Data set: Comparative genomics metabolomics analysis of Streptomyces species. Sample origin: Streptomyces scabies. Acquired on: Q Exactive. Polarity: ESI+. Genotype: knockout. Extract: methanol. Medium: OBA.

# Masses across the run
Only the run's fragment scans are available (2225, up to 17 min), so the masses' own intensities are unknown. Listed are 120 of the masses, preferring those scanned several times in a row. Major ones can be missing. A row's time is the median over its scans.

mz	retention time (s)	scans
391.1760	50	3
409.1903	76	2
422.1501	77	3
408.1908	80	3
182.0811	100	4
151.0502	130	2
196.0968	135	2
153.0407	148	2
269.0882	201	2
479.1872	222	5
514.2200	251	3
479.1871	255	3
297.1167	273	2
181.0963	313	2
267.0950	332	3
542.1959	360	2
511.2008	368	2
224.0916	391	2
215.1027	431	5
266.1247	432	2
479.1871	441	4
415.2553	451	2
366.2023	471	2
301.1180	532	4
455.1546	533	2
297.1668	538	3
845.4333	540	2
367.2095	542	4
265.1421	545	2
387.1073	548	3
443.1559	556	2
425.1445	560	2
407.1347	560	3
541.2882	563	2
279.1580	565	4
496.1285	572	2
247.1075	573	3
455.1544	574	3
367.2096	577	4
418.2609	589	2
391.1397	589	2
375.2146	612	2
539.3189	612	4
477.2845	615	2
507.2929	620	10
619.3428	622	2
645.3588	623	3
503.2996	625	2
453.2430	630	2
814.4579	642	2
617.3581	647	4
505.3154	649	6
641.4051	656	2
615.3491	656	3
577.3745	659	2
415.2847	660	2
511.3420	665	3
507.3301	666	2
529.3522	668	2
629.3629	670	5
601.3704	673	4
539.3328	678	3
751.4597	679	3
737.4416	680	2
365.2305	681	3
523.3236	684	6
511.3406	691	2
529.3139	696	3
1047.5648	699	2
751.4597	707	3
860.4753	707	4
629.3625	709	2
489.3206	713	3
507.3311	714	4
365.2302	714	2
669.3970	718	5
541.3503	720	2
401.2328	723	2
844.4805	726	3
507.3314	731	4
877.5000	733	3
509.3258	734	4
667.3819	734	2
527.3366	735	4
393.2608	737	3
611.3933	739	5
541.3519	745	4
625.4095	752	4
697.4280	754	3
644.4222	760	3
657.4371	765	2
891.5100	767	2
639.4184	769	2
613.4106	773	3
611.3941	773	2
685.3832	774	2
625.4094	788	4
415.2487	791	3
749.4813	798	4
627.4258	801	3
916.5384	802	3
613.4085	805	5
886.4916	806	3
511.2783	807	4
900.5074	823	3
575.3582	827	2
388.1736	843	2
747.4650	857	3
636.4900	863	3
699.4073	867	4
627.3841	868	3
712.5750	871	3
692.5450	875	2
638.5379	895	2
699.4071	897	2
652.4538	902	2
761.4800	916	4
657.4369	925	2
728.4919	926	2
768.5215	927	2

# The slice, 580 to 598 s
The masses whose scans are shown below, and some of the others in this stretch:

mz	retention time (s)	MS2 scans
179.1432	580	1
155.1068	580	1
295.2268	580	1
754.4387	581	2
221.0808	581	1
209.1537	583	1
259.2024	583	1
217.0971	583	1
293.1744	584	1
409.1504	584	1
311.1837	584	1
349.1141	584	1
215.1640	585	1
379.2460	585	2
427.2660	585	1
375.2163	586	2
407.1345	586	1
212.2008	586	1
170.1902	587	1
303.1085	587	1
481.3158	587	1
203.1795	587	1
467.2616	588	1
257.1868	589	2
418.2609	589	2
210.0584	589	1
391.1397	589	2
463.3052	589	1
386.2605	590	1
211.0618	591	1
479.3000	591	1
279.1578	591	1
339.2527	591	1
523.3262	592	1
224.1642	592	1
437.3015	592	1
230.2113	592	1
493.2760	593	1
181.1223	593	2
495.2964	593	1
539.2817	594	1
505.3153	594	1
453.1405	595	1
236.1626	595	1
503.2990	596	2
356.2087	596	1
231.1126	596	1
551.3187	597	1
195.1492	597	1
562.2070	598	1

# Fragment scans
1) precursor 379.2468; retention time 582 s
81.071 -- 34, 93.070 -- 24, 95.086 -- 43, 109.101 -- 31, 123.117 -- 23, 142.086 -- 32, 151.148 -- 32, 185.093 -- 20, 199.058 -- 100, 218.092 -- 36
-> Low-mass fragments fit 151.148 C11H19+, 142.086 C7H12NO2+, 123.117 C9H15+, 109.101 C8H13+, 95.086 C7H11+, 93.070 C7H9+.

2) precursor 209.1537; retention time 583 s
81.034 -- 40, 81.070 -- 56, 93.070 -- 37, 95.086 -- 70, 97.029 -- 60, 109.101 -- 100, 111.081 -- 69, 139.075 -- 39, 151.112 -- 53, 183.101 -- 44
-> Low-mass fragments fit 151.112 C10H15O+, 111.081 C7H11O+, 109.101 C8H13+, 97.029 C5H5O2+, 95.086 C7H11+, 93.070 C7H9+, 81.070 C6H9+, 81.034 C5H5O+.

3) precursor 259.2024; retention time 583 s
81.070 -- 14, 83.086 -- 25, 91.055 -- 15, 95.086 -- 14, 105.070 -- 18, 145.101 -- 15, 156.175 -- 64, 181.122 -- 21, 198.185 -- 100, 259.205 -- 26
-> Ion C13H27N2O3+, likely [M+H]+ of C13H26N2O3; structure open.
Assigned peaks:
- m/z 259.205 C13H27N2O3+ (precursor)
- m/z 198.185 C12H24NO+ loss of CH3NO2
- m/z 181.122 C11H17O2+
- m/z 156.175 C10H22N+
- m/z 145.101 C11H13+
- m/z 105.070 C8H9+
- m/z 95.086 C7H11+
- m/z 91.055 C7H7+
- m/z 83.086 C6H11+
- m/z 81.070 C6H9+

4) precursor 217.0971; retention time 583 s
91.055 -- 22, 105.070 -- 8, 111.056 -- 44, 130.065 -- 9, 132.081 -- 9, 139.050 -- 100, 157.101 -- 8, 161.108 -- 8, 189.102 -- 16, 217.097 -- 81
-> Ion C12H13N2O2+, likely [M+H]+ of C12H12N2O2; structure open.
Assigned peaks:
- m/z 217.097 C12H13N2O2+ (precursor)
- m/z 189.102 C11H13N2O+ loss of CO
- m/z 161.108 C10H13N2+ loss of C2O2
- m/z 139.050 C6H7N2O2+ loss of C6H6
- m/z 132.081 C9H10N+ loss of C3H3NO2
- m/z 130.065 C9H8N+ loss of C3H5NO2
- m/z 111.056 C5H7N2O+
- m/z 105.070 C8H9+
- m/z 91.055 C7H7+

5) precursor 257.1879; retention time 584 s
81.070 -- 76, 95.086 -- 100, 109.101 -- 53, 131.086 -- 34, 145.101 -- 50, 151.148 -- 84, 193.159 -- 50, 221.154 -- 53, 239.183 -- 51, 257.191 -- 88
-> Low-mass fragments fit 151.148 C11H19+, 145.101 C11H13+, 109.101 C8H13+, 95.086 C7H11+, 81.070 C6H9+.

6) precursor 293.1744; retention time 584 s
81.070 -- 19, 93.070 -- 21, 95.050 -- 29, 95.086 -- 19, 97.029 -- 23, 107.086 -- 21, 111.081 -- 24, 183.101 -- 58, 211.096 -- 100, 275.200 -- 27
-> The ion is C17H25O4+.
Assigned peaks:
- m/z 211.096 C11H15O4+ loss of C6H10
- m/z 183.101 C10H15O3+
- m/z 111.081 C7H11O+
- m/z 107.086 C8H11+
- m/z 97.029 C5H5O2+
- m/z 95.086 C7H11+
- m/z 95.050 C6H7O+
- m/z 93.070 C7H9+
- m/z 81.070 C6H9+

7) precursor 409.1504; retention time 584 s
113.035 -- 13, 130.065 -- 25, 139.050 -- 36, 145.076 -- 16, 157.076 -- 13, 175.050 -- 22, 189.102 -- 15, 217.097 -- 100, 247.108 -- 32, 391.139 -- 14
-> [M+H]+ of C21H20N4O5; a weak lead is CN1C(=O)C(O)(Cc2ccccc2)NC(=O)C1Cc1c[nH]c2cccc([N+](=O)[O-])c12 or something close to it. Class: Carboxylic acids and derivatives.
Assigned peaks:
- m/z 247.108 C13H15N2O3+
- m/z 217.097 C12H13N2O2+
- m/z 189.102 C11H13N2O+
- m/z 175.050 C9H7N2O2+
- m/z 157.076 C10H9N2+
- m/z 145.076 C9H9N2+
- m/z 139.050 C6H7N2O2+
- m/z 130.065 C9H8N+
- m/z 113.035 C4H5N2O2+

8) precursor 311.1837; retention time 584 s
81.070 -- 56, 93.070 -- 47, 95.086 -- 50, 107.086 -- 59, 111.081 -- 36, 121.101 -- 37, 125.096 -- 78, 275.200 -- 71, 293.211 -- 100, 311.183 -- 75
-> Low-mass fragments fit 125.096 C8H13O+, 121.101 C9H13+, 111.081 C7H11O+, 107.086 C8H11+, 95.086 C7H11+, 93.070 C7H9+, 81.070 C6H9+.

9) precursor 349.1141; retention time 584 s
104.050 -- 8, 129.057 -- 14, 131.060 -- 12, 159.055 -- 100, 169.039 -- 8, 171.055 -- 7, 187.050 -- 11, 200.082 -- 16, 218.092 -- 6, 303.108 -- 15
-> Ion C15H17N4O6+, likely [M+H]+ of C15H16N4O6; structure open.
Assigned peaks:
- m/z 303.108 C14H15N4O4+ loss of CH2O2
- m/z 218.092 C11H12N3O2+
- m/z 200.082 C11H10N3O+
- m/z 187.050 C10H7N2O2+
- m/z 171.055 C10H7N2O+
- m/z 159.055 C9H7N2O+
- m/z 131.060 C8H7N2+
- m/z 129.057 C9H7N+•
- m/z 104.050 C7H6N+

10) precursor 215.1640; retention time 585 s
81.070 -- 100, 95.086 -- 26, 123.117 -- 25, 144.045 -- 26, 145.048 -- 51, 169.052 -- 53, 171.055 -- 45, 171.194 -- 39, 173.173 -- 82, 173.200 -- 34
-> Ion formula probably C12H23O3+. Some main peaks are unassigned, so the spectrum may be mixed.

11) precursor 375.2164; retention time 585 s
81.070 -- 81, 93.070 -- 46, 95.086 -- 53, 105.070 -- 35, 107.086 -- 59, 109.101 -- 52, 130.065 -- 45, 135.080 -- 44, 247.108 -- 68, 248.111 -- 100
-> Ion C22H31O5+, likely [M+H]+ of C22H30O5; structure open.
Assigned peaks:
- m/z 135.080 C9H11O+
- m/z 109.101 C8H13+
- m/z 107.086 C8H11+
- m/z 105.070 C8H9+
- m/z 95.086 C7H11+
- m/z 93.070 C7H9+
- m/z 81.070 C6H9+

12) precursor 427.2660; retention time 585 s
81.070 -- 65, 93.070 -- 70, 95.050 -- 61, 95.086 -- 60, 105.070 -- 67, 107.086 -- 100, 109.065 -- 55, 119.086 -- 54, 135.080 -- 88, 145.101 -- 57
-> Candidate ion formulas, none certain: C27H39O2S+ 0.14; C21H40NaO7+ 0.10. Low-mass fragments fit 145.101 C11H13+, 135.080 C9H11O+, 119.086 C9H11+, 109.065 C7H9O+, 107.086 C8H11+, 105.070 C8H9+, 95.086 C7H11+, 95.050 C6H7O+, 93.070 C7H9+, 81.070 C6H9+.

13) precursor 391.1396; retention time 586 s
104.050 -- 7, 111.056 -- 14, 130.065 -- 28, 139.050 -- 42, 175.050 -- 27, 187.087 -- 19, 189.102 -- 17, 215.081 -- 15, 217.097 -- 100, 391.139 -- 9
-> Ion C21H19N4O4+, likely [M+H]+ of C21H18N4O4; structure open. Class: Carboxylic acids and derivatives.
Assigned peaks:
- m/z 391.139 C21H19N4O4+ (precursor)
- m/z 217.097 C12H13N2O2+
- m/z 215.081 C12H11N2O2+
- m/z 189.102 C11H13N2O+
- m/z 187.087 C11H11N2O+
- m/z 175.050 C9H7N2O2+
- m/z 139.050 C6H7N2O2+
- m/z 130.065 C9H8N+
- m/z 111.056 C5H7N2O+
- m/z 104.050 C7H6N+

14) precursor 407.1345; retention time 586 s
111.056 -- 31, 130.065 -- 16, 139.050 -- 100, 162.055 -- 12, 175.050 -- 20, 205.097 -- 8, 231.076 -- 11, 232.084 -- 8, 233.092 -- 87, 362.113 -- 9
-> Ion C21H19N4O5+, likely [M+H]+ of C21H18N4O5; structure open.
Assigned peaks:
- m/z 362.113 C20H16N3O4+ loss of CH3NO
- m/z 233.092 C12H13N2O3+
- m/z 231.076 C12H11N2O3+
- m/z 205.097 C11H13N2O2+
- m/z 175.050 C9H7N2O2+
- m/z 162.055 C9H8NO2+
- m/z 139.050 C6H7N2O2+
- m/z 130.065 C9H8N+
- m/z 111.056 C5H7N2O+

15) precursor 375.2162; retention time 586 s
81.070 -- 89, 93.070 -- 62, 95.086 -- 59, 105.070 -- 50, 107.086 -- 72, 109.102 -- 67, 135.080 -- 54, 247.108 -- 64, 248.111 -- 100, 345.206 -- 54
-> Losses from the precursor: CH2O to 345.206. Low-mass fragments fit 135.080 C9H11O+, 109.102 C8H13+, 107.086 C8H11+, 105.070 C8H9+, 95.086 C7H11+, 93.070 C7H9+.

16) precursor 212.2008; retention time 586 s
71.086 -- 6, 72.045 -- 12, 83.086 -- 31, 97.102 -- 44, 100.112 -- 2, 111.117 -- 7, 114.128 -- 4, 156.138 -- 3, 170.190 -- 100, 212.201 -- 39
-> Ion C13H26NO+, likely [M+H]+ of C13H25NO; structure open.
Assigned peaks:
- m/z 212.201 C13H26NO+ (precursor)
- m/z 170.190 C11H24N+ loss of C2H2O
- m/z 114.128 C7H16N+ loss of C6H10O
- m/z 111.117 C8H15+
- m/z 97.102 C7H13+
- m/z 83.086 C6H11+
- m/z 72.045 C3H6NO+
- m/z 71.086 C5H11+
Ranked candidates for C13H25NO [M+H]+:
- 0.45 N-undec-10-enylacetamide, C=CCCCCCCCCCNC(C)=O
- 0.55 none of these

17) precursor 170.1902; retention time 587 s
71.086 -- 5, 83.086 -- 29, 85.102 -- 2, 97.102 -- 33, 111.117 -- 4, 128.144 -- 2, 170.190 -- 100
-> The ion is C11H24N+.
Assigned peaks:
- m/z 170.190 C11H24N+ (precursor)
- m/z 128.144 C8H18N+ loss of C3H6
- m/z 111.117 C8H15+ loss of C3H9N
- m/z 97.102 C7H13+ loss of C4H11N
- m/z 85.102 C6H13+ loss of C5H11N
- m/z 83.086 C6H11+ loss of C5H13N
- m/z 71.086 C5H11+ loss of C6H13N

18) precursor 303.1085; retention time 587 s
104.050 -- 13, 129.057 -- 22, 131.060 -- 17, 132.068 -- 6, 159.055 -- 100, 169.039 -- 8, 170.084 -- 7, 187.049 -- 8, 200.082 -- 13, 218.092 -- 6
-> Ion C14H15N4O4+, likely [M+H]+ of C14H14N4O4; structure open.
Assigned peaks:
- m/z 218.092 C11H12N3O2+ loss of C3H3NO2
- m/z 200.082 C11H10N3O+
- m/z 187.049 C10H7N2O2+
- m/z 159.055 C9H7N2O+
- m/z 131.060 C8H7N2+
- m/z 129.057 C9H7N+•
- m/z 104.050 C7H6N+

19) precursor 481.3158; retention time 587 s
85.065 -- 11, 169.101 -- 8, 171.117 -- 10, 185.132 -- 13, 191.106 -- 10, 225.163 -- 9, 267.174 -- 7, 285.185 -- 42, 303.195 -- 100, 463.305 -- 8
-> The ion is C27H45O7+. Class: Steroids and steroid derivatives.
Assigned peaks:
- m/z 463.305 C27H43O6+ loss of H2O
- m/z 303.195 C19H27O3+
- m/z 225.163 C17H21+
- m/z 191.106 C12H15O2+
- m/z 185.132 C14H17+
- m/z 171.117 C13H15+
- m/z 169.101 C13H13+
- m/z 85.065 C5H9O+

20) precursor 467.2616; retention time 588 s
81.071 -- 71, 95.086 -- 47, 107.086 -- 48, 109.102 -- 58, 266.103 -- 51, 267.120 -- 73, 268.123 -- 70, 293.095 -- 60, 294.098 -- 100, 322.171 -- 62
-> Low-mass fragments fit 109.102 C8H13+, 107.086 C8H11+, 95.086 C7H11+.

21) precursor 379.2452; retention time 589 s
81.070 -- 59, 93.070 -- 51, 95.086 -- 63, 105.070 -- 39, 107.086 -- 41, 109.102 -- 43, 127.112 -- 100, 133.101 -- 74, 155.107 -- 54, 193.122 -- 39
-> Ion formula probably C20H36NaO5+. The call may need more than this one scan.
Assigned peaks:
- m/z 193.122 C12H17O2+
- m/z 155.107 C9H15O2+
- m/z 133.101 C10H13+
- m/z 127.112 C8H15O+
- m/z 109.102 C8H13+
- m/z 107.086 C8H11+
- m/z 105.070 C8H9+
- m/z 95.086 C7H11+
- m/z 93.070 C7H9+
- m/z 81.070 C6H9+

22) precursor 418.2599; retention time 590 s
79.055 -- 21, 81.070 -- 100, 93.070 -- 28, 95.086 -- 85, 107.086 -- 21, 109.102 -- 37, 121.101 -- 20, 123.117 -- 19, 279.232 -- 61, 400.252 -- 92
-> Low-mass fragments fit 123.117 C9H15+, 121.101 C9H13+, 109.102 C8H13+, 107.086 C8H11+, 95.086 C7H11+, 93.070 C7H9+, 81.070 C6H9+, 79.055 C6H7+.

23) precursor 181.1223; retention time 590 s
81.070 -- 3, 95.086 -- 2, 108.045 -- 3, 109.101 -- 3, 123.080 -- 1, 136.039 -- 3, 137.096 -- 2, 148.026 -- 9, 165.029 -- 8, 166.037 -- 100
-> The ion is C11H17O2+. This scan alone may not settle the call. Some main peaks are unassigned, so the spectrum may be mixed.

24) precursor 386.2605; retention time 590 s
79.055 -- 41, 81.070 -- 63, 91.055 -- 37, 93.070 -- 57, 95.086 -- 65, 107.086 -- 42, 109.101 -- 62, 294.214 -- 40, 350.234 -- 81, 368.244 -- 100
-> Low-mass fragments fit 109.101 C8H13+, 107.086 C8H11+, 95.086 C7H11+, 93.070 C7H9+, 91.055 C7H7+, 81.070 C6H9+, 79.055 C6H7+. Commonly read as 91.055 (benzyl or tropylium), though other structures fit.

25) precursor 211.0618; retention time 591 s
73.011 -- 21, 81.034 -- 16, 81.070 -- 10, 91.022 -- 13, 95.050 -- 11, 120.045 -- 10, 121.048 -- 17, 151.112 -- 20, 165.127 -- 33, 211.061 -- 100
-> Ion C10H12NO2S+, likely [M+H]+ of C10H11NO2S; structure open. Class: Phenols. What was isolated is the M+1 isotope of that ion.

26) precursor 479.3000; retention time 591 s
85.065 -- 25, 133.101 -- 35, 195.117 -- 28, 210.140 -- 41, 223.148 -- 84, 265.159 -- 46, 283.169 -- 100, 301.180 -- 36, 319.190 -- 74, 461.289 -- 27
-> Ion C27H43O7+, likely [M+H]+ of C27H42O7; structure open. Class: Steroids and steroid derivatives.
Assigned peaks:
- m/z 461.289 C27H41O6+ loss of H2O
- m/z 319.190 C19H27O4+
- m/z 301.180 C19H25O3+
- m/z 223.148 C17H19+
- m/z 210.140 C16H18+•
- m/z 195.117 C15H15+
- m/z 133.101 C10H13+
- m/z 85.065 C5H9O+

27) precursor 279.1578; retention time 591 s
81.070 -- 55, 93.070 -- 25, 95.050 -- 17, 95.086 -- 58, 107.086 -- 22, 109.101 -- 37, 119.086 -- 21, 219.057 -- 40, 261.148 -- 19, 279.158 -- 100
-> Ion C14H24NaO4+, likely [M+Na]+ of C14H24O4; structure open.
Assigned peaks:
- m/z 279.158 C14H24NaO4+ (precursor)
- m/z 119.086 C9H11+
- m/z 109.101 C8H13+
- m/z 107.086 C8H11+
- m/z 95.086 C7H11+
- m/z 95.050 C6H7O+
- m/z 93.070 C7H9+
- m/z 81.070 C6H9+

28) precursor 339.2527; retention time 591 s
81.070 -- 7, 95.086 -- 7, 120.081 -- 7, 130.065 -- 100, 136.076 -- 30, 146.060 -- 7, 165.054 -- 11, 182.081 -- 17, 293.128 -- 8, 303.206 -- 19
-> Ion formula probably C20H35O4+. Some main peaks are unassigned, so the spectrum may be mixed.

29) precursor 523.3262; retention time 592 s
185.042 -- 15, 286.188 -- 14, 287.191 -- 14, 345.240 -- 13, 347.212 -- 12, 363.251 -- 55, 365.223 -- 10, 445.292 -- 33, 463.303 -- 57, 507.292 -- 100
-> The ion is C29H47O8+. This ion alone may not settle the call.

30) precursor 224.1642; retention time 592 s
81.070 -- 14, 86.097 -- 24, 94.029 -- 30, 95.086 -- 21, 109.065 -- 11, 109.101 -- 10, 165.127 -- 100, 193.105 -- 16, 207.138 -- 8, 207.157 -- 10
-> Ion formula probably C13H22NO2+.
Assigned peaks:
- m/z 207.138 C13H19O2+ loss of NH3
- m/z 165.127 C11H17O+ loss of C2H5NO
- m/z 109.101 C8H13+
- m/z 109.065 C7H9O+
- m/z 95.086 C7H11+
- m/z 94.029 C5H4NO+
- m/z 86.097 C5H12N+
- m/z 81.070 C6H9+

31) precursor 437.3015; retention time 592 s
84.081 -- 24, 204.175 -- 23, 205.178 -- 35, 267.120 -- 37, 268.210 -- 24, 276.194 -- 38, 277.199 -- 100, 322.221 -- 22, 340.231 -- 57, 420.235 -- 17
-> Ion formula probably C24H41N2O5+. This scan alone may not settle the call.

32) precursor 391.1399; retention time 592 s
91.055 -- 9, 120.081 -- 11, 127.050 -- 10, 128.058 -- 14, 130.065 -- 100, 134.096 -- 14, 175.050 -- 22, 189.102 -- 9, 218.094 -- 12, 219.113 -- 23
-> Ion C21H19N4O4+, likely [M+H]+ of C21H18N4O4; structure open.
Assigned peaks:
- m/z 218.094 C13H14O3+•
- m/z 189.102 C11H13N2O+
- m/z 175.050 C9H7N2O2+
- m/z 134.096 C9H12N+
- m/z 130.065 C9H8N+
- m/z 127.050 C5H7N2O2+
- m/z 120.081 C8H10N+
- m/z 91.055 C7H7+
Ranked candidates for C21H18N4O4 [M+H]+:
- 0.09 CN1C(=O)C(=Cc2ccccc2)NC(=O)C1Cc1c[nH]c2cccc([N+](=O)[O-])c12 (in silico)
- 0.04 CN1C(=O)C(Cc2c[nH]c3cccc([N+](=O)[O-])c23)NC(=O)C1=Cc1ccccc1 (in silico)
- 0.87 none of these

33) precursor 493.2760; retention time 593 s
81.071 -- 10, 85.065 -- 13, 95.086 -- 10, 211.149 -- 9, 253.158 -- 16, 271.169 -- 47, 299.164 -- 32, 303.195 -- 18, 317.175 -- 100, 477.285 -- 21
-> Candidate ion formulas, none certain: C22H41N2O10+ 0.09. Low-mass fragments fit 95.086 C7H11+, 85.065 C5H9O+.

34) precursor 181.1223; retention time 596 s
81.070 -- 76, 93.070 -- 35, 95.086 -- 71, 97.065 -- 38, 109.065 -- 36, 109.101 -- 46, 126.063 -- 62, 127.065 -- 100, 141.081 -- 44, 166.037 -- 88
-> Ion C11H17O2+, likely [M+H]+ of C11H16O2; structure open.
Assigned peaks:
- m/z 109.101 C8H13+ loss of C3H4O2
- m/z 109.065 C7H9O+ loss of C4H8O
- m/z 97.065 C6H9O+ loss of C5H8O
- m/z 95.086 C7H11+ loss of C4H6O2
- m/z 93.070 C7H9+ loss of C4H8O2
- m/z 81.070 C6H9+
Ranked candidates for C11H16O2 [M+H]+:
- 0.26 Dihydroactinidiolide, CC1(C)CCCC2(C)OC(=O)C=C12
- 0.09 4-(6-methyl-3-oxocyclohexen-1-yl)butanal, CC1CCC(=O)C=C1CCCC=O
- 0.06 Myrtenyl formate, CC1(C)C2CC=C(COC=O)C1C2
- 0.59 none of these

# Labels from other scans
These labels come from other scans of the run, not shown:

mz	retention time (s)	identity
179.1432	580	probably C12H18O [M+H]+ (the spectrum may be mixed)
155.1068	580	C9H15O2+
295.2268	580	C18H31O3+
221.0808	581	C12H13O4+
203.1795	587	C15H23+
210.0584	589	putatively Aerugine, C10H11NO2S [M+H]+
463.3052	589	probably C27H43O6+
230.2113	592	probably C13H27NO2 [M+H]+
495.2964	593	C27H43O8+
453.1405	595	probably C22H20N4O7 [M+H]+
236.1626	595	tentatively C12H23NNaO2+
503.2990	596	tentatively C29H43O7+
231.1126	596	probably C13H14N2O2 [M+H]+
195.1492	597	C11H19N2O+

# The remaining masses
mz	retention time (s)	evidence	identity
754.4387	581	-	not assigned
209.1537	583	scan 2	not assigned
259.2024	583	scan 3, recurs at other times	probably C13H26N2O3 [M+H]+ (perhaps background, or a peak's tail)
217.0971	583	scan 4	probably C12H12N2O2 [M+H]+
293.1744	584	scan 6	C17H25O4+
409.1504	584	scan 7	tentatively CN1C(=O)C(O)(Cc2ccccc2)NC(=O)C1Cc1c[nH]c2cccc([N+](=O)[O-])c12 or an isomer, C21H20N4O5 [M+H]+
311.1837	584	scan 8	not assigned
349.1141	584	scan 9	probably C15H16N4O6 [M+H]+
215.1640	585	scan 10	tentatively C12H23O3+ (the spectrum may be mixed)
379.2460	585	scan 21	tentatively C20H36NaO5+
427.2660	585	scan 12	not assigned
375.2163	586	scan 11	probably C22H30O5 [M+H]+
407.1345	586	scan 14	probably C21H18N4O5 [M+H]+
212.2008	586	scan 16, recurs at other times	probably C13H25NO [M+H]+ (perhaps background, or a peak's tail)
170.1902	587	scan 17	C11H24N+
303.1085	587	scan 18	probably C14H14N4O4 [M+H]+
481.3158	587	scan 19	C27H45O7+
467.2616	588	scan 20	not assigned
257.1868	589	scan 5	not assigned
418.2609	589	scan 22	not assigned
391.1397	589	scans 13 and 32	probably C21H18N4O4 [M+H]+
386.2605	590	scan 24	not assigned
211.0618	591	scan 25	perhaps an isotope peak of C10H12NO2S+
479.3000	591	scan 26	probably C27H42O7 [M+H]+
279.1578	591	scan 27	probably C14H24O4 [M+Na]+
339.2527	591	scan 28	tentatively C20H35O4+ (the spectrum may be mixed)
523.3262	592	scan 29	probably C29H47O8+
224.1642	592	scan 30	tentatively C13H22NO2+
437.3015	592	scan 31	tentatively C24H41N2O5+
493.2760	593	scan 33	not assigned
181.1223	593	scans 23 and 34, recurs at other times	probably C11H16O2 [M+H]+ (perhaps background, or a peak's tail)
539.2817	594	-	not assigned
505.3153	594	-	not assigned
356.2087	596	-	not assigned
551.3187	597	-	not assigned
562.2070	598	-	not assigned